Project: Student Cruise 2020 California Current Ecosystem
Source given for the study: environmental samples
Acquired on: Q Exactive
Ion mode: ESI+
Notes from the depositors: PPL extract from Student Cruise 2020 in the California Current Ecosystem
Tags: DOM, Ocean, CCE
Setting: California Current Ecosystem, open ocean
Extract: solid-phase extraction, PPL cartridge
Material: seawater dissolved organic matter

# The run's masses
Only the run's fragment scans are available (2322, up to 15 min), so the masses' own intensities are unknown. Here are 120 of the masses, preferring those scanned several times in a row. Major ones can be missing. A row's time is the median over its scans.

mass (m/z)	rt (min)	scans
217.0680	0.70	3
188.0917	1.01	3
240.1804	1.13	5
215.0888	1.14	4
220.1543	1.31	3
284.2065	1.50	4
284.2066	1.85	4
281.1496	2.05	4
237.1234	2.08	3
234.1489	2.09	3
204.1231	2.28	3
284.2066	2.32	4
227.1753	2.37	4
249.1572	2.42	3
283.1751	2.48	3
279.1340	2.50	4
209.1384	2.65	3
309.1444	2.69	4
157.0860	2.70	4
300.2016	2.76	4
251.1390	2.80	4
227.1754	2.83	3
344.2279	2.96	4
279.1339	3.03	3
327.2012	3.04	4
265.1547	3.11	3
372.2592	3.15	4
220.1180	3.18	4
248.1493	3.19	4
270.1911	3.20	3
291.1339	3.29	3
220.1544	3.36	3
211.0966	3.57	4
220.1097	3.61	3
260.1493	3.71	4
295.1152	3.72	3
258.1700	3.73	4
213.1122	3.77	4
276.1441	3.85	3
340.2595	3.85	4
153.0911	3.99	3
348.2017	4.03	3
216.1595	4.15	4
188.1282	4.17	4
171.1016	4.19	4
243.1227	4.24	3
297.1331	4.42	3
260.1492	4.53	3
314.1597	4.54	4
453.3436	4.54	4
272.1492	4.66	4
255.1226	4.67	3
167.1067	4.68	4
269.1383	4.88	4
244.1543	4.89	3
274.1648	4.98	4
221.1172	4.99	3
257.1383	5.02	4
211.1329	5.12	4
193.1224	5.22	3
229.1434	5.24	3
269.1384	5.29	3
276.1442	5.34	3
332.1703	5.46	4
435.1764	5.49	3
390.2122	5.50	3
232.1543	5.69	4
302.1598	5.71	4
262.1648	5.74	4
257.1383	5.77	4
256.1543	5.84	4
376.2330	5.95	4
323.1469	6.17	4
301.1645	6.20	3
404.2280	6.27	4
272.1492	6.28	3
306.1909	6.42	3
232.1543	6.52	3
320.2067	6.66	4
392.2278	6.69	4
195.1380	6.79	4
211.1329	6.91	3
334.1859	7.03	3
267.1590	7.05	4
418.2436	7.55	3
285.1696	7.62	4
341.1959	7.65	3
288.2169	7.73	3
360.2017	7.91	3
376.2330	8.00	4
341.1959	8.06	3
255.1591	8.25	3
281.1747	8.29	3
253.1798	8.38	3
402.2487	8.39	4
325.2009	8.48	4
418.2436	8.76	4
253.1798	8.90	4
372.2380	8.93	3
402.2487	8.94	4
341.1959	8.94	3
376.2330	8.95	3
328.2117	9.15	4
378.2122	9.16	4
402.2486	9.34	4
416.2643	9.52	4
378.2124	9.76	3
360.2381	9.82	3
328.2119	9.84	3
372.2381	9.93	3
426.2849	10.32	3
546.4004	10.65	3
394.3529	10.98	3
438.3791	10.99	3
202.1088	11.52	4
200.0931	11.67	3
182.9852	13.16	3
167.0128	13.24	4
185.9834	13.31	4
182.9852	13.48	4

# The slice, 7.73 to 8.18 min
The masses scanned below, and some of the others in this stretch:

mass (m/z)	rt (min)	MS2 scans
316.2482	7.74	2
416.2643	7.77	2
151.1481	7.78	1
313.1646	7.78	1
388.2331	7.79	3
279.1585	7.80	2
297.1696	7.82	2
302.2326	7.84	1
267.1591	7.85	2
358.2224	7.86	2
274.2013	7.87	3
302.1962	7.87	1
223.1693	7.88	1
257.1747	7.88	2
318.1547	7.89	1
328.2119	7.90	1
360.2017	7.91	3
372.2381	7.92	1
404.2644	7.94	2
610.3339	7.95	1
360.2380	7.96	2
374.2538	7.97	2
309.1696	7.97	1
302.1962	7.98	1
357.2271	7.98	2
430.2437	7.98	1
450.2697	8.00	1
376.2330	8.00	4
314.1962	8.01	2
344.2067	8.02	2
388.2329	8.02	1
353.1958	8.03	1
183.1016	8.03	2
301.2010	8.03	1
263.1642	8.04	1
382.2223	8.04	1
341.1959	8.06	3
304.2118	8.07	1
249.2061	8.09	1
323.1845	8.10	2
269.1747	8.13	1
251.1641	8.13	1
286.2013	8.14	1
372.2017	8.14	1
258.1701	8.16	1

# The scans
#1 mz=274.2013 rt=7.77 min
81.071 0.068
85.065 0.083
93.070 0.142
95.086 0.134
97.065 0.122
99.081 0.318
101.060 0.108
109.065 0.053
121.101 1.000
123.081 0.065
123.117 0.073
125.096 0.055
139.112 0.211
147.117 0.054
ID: Composition C14H28NO4+; not identified further.

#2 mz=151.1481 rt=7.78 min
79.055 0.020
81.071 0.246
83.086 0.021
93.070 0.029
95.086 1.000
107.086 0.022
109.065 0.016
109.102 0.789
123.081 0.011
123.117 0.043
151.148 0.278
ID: Fragments: 123.117 C9H15+, 109.102 C8H13+, 95.086 C7H11+, 81.071 C6H9+. Composition C11H19+; not identified further.

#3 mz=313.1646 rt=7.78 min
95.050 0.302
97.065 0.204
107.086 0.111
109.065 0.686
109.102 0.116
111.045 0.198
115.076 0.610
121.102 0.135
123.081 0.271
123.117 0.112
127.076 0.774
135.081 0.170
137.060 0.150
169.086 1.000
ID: Fragment formulas: 169.086 C9H13O3+, 127.076 C7H11O2+, 109.065 C7H9O+. C16H25O6+; most likely C16H24O6 as [M+H]+. No structure assigned.

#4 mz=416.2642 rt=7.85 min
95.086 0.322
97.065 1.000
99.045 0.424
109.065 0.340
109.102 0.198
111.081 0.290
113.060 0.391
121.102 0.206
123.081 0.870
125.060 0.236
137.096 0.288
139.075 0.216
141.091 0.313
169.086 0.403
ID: Fragment formulas: 169.086 C9H13O3+, 113.060 C6H9O2+, 109.065 C7H9O+, 99.045 C5H7O2+, 97.065 C6H9O+, 95.086 C7H11+. C21H38NO7+; most likely C21H34O7 as [M+NH4]+. No structure assigned.

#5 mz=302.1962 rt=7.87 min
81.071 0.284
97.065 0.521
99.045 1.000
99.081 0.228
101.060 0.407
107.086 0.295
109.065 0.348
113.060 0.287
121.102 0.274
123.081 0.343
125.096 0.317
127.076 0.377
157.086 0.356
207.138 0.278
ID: Composition C15H28NO5+; not identified further.

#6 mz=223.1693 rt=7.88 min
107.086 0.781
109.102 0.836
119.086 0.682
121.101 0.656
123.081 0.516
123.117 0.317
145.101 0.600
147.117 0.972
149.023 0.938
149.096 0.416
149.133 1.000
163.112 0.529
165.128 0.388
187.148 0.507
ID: Composition C14H23O2+; not identified further.

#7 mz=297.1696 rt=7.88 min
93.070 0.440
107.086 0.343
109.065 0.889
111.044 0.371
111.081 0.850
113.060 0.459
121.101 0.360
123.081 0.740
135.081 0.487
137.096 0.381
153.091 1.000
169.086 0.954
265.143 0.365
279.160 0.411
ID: Fragments: 169.086 C9H13O3+, 153.091 C9H13O2+, 109.065 C7H9O+. Composition C16H25O5+; not identified further.

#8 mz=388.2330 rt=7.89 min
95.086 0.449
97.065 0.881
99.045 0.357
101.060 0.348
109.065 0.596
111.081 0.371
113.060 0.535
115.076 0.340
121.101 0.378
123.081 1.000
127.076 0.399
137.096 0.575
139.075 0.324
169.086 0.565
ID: Tentative composition C19H34NO7+.

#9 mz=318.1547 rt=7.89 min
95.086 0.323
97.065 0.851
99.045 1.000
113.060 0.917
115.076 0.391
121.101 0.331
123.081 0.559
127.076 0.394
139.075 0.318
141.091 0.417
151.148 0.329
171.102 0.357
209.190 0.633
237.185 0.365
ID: C14H24NO7+; most likely C14H20O7 as [M+NH4]+. No structure assigned.
Ranked candidates for C14H20O7 [M+NH4]+:
  Salidroside, OCC1OC(OCCc2ccc(O)cc2)C(O)C(O)C1O: 12%
  something else: 88%

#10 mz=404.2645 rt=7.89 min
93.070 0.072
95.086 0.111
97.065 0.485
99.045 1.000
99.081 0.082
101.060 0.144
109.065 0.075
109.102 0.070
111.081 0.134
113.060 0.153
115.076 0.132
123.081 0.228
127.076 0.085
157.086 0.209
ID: C20H38NO7+; most likely C20H34O7 as [M+NH4]+. No structure assigned.

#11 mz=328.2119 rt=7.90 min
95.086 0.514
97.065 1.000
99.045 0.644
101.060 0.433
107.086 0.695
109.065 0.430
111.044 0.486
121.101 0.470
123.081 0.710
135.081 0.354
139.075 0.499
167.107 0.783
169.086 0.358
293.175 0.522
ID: C17H30NO5+; most likely C17H26O5 as [M+NH4]+. No structure assigned.
Ranked candidates for C17H26O5 [M+NH4]+:
  Botrydial, CC(=O)OC1CC(C)C(C=O)C2(O)C1C(C)(C)CC2(C)C=O: 12%
  something else: 88%

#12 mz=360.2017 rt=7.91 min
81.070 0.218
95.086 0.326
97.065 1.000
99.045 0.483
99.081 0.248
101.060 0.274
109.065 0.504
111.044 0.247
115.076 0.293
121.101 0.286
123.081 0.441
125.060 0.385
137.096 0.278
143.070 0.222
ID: C17H30NO7+; most likely C17H26O7 as [M+NH4]+. No structure assigned.

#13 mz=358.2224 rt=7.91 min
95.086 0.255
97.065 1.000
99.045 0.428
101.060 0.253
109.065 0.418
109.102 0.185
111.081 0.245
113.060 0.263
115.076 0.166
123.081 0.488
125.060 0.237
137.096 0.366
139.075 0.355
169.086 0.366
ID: Fragment formulas: 109.065 C7H9O+, 99.045 C5H7O2+, 97.065 C6H9O+. Tentative composition C18H32NO6+.

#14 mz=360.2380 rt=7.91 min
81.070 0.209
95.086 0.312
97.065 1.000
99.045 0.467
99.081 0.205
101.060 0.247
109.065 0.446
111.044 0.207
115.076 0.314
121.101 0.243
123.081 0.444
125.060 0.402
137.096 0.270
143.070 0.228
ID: Peaks explained: 109.065 C7H9O+, 99.045 C5H7O2+, 97.065 C6H9O+. C18H34NO6+; most likely C18H30O6 as [M+NH4]+. No structure assigned.

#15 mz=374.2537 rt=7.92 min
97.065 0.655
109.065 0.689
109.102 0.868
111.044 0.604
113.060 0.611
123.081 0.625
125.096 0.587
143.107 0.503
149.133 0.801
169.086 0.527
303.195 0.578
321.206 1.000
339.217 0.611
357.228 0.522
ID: C19H36NO6+; most likely C19H32O6 as [M+NH4]+. No structure assigned.

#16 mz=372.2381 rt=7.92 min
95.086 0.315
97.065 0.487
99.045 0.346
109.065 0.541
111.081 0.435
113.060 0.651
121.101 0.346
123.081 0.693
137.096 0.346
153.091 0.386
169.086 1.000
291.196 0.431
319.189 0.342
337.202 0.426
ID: Composition C19H34NO6+; not identified further.

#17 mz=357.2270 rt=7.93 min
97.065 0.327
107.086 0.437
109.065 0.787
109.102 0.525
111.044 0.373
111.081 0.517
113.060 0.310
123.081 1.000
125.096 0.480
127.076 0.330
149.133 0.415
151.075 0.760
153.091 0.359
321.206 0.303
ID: Comes out with scan 15, and the two masses fit one molecule, C19H32O6, as [M+NH4]+ there and [M+H]+ here. That would make the ion C19H33O6+.
Ranked candidates for C19H32O6 [M+H]+:
  Octalactin A, CC(C)C(O)CC1OC1(C)C(=O)C(C)C1CCC(C)C(O)CC(=O)O1: 20%
  something else: 80%

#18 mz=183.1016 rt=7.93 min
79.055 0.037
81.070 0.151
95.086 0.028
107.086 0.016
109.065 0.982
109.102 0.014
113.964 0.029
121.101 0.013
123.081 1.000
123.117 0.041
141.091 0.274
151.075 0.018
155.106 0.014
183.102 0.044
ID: Fragments: 141.091 C8H13O2+, 109.065 C7H9O+, 81.070 C6H9+. Composition C10H15O3+; not identified further.

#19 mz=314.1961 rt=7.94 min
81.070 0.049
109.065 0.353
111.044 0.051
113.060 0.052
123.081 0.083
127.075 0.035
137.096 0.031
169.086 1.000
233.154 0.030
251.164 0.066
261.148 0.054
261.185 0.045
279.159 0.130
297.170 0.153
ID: Fragments: 279.159 C16H23O4+, 169.086 C9H13O3+, 113.060 C6H9O2+, 109.065 C7H9O+. C16H28NO5+; most likely C16H24O5 as [M+NH4]+. No structure assigned.

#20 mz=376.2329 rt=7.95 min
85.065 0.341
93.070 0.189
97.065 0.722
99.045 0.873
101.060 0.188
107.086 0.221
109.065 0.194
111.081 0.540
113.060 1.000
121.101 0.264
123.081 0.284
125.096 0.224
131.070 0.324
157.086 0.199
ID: C18H34NO7+; most likely C18H30O7 as [M+NH4]+. No structure assigned.

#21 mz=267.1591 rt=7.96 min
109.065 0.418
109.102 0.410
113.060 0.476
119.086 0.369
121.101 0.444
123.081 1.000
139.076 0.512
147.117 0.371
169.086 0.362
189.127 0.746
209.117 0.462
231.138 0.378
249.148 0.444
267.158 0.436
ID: Composition C15H23O4+; not identified further.

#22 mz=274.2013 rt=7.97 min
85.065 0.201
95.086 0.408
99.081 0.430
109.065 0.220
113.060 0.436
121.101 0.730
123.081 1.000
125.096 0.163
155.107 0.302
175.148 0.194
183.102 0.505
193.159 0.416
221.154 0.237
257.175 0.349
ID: Composition C14H28NO4+; not identified further.

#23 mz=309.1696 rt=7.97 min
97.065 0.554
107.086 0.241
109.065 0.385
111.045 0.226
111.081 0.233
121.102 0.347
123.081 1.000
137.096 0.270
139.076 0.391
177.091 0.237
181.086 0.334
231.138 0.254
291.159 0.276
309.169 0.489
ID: Tentative composition C17H25O5+.

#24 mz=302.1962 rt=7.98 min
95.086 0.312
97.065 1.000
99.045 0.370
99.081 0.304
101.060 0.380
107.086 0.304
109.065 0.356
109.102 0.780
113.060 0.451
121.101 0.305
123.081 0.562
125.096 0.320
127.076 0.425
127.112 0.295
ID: Composition C15H28NO5+; not identified further.

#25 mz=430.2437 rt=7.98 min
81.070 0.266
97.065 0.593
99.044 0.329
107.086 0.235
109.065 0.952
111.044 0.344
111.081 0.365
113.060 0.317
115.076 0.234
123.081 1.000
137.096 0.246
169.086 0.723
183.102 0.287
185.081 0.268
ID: Assigned product ions: 169.086 C9H13O3+, 109.065 C7H9O+. C21H36NO8+; most likely C21H32O8 as [M+NH4]+. No structure assigned.

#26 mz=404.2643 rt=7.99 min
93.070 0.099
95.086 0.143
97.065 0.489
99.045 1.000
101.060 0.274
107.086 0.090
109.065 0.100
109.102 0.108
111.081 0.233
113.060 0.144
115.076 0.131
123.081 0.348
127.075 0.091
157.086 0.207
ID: C20H38NO7+; most likely C20H34O7 as [M+NH4]+. No structure assigned.

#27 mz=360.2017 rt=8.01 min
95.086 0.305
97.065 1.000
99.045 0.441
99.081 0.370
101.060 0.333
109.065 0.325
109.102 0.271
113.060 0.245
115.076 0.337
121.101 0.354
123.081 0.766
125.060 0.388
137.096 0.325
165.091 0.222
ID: Fragment formulas: 125.060 C7H9O2+, 99.045 C5H7O2+, 97.065 C6H9O+. C17H30NO7+; most likely C17H26O7 as [M+NH4]+. No structure assigned.

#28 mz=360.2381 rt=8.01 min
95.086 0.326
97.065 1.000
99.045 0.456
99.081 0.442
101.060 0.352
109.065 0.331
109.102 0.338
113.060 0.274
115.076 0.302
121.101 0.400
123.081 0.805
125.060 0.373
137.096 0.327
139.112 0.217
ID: Fragment formulas: 125.060 C7H9O2+, 99.081 C6H11O+, 99.045 C5H7O2+, 97.065 C6H9O+. Composition C18H34NO6+; not identified further.

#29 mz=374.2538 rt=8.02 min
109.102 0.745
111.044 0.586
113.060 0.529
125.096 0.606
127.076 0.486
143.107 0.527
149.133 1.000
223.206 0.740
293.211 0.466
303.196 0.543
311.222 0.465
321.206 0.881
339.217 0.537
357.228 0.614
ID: C19H36NO6+; most likely C19H32O6 as [M+NH4]+. No structure assigned.

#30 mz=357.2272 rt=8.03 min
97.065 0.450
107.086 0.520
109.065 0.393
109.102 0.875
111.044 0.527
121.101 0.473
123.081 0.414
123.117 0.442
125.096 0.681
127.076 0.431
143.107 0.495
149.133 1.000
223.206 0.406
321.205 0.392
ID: Comes out with scan 15, and the two masses fit one molecule, C19H32O6, as [M+NH4]+ there and [M+H]+ here. That would make the ion C19H33O6+.

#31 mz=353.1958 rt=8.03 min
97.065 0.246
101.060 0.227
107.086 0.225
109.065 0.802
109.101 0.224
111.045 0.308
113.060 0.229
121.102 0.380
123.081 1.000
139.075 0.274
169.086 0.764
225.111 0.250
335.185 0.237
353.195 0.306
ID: Composition C19H29O6+; not identified further. This ion alone may not settle the call.

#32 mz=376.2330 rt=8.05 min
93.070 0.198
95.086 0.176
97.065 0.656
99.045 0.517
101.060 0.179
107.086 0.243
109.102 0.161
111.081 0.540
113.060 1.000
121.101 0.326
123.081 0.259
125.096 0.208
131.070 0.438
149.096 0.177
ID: Assigned product ions: 113.060 C6H9O2+, 111.081 C7H11O+, 99.045 C5H7O2+, 97.065 C6H9O+. C18H34NO7+; most likely C18H30O7 as [M+NH4]+. No structure assigned.

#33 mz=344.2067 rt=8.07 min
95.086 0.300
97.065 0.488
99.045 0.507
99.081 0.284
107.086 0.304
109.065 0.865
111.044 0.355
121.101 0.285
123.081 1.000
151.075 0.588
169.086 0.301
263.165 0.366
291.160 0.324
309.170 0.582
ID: C17H30NO6+; most likely C17H26O6 as [M+NH4]+. No structure assigned.

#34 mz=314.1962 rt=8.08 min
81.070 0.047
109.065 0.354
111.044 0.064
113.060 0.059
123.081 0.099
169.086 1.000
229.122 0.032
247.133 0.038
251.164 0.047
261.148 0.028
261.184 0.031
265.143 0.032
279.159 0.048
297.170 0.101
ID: C16H28NO5+; most likely C16H24O5 as [M+NH4]+. No structure assigned.

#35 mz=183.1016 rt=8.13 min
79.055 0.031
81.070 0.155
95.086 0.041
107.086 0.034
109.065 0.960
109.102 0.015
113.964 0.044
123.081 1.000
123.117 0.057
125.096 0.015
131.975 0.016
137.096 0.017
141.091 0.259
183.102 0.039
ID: Assigned product ions: 141.091 C8H13O2+, 109.065 C7H9O+, 81.070 C6H9+. Composition C10H15O3+; not identified further.

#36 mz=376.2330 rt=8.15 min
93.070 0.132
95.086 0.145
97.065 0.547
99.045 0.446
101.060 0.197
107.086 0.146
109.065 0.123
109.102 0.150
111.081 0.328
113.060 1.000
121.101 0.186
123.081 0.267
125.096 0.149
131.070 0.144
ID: Peaks explained: 113.060 C6H9O2+, 111.081 C7H11O+, 99.045 C5H7O2+, 97.065 C6H9O+. C18H34NO7+; most likely C18H30O7 as [M+NH4]+. No structure assigned.

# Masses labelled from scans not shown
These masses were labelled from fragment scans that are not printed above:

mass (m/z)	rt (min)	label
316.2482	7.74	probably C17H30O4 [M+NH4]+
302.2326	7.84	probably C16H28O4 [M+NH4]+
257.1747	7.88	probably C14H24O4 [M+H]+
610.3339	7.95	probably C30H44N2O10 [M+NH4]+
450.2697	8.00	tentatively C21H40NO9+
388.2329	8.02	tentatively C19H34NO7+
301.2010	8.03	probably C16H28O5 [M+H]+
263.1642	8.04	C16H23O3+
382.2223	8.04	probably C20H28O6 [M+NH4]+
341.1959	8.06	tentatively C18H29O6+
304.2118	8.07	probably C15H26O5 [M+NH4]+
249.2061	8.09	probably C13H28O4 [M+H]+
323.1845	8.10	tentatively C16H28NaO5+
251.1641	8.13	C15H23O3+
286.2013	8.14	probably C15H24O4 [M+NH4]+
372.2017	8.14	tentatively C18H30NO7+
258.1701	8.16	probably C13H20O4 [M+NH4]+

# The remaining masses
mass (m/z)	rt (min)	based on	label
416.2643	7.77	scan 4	probably C21H34O7 [M+NH4]+
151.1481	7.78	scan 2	C11H19+
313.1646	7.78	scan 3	probably C16H24O6 [M+H]+
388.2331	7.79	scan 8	tentatively C19H34NO7+
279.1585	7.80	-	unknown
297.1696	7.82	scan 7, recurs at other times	C16H25O5+ (perhaps background, or a peak's tail)
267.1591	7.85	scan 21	C15H23O4+
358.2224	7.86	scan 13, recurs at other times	tentatively C18H32NO6+ (perhaps background, or a peak's tail)
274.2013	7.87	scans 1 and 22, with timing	probably [M+NH4]+ of the molecule that gives 257.1747 (C14H24O4)
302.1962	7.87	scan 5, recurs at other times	C15H28NO5+ (perhaps background, or a peak's tail)
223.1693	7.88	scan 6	C14H23O2+
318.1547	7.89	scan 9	probably C14H20O7 [M+NH4]+
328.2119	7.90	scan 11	probably C17H26O5 [M+NH4]+
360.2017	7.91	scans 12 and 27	probably C17H26O7 [M+NH4]+
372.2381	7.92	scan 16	C19H34NO6+
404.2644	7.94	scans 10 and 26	probably C20H34O7 [M+NH4]+
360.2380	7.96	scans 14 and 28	probably C18H30O6 [M+NH4]+
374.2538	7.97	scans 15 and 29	probably C19H32O6 [M+NH4]+
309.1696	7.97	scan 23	tentatively C17H25O5+
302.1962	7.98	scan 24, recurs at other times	C15H28NO5+ (perhaps background, or a peak's tail)
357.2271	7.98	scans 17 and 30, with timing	probably [M+H]+ of the molecule that gives 374.2538 (C19H32O6)
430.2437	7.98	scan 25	probably C21H32O8 [M+NH4]+
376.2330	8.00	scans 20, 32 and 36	probably C18H30O7 [M+NH4]+
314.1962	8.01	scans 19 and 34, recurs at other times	probably C16H24O5 [M+NH4]+ (perhaps background, or a peak's tail)
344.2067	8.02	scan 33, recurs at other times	probably C17H26O6 [M+NH4]+ (perhaps background, or a peak's tail)
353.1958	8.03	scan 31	probably C19H29O6+
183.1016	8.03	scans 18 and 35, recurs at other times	C10H15O3+ (perhaps background, or a peak's tail)
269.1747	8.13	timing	probably [M+H-H2O]+ of the molecule that gives 304.2118 (C15H26O5)

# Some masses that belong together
- At 7.88 min, 2 masses probably come from one molecule, C14H24O4: 257.1747 [M+H]+ and 274.2013 [M+NH4]+.
- At 7.97 min, 2 masses probably come from one molecule, C19H32O6: 374.2538 [M+NH4]+ and 357.2271 [M+H]+.
- At 8.07 min, 2 masses probably come from one molecule, C15H26O5: 304.2118 [M+NH4]+ and 269.1747 [M+H-H2O]+.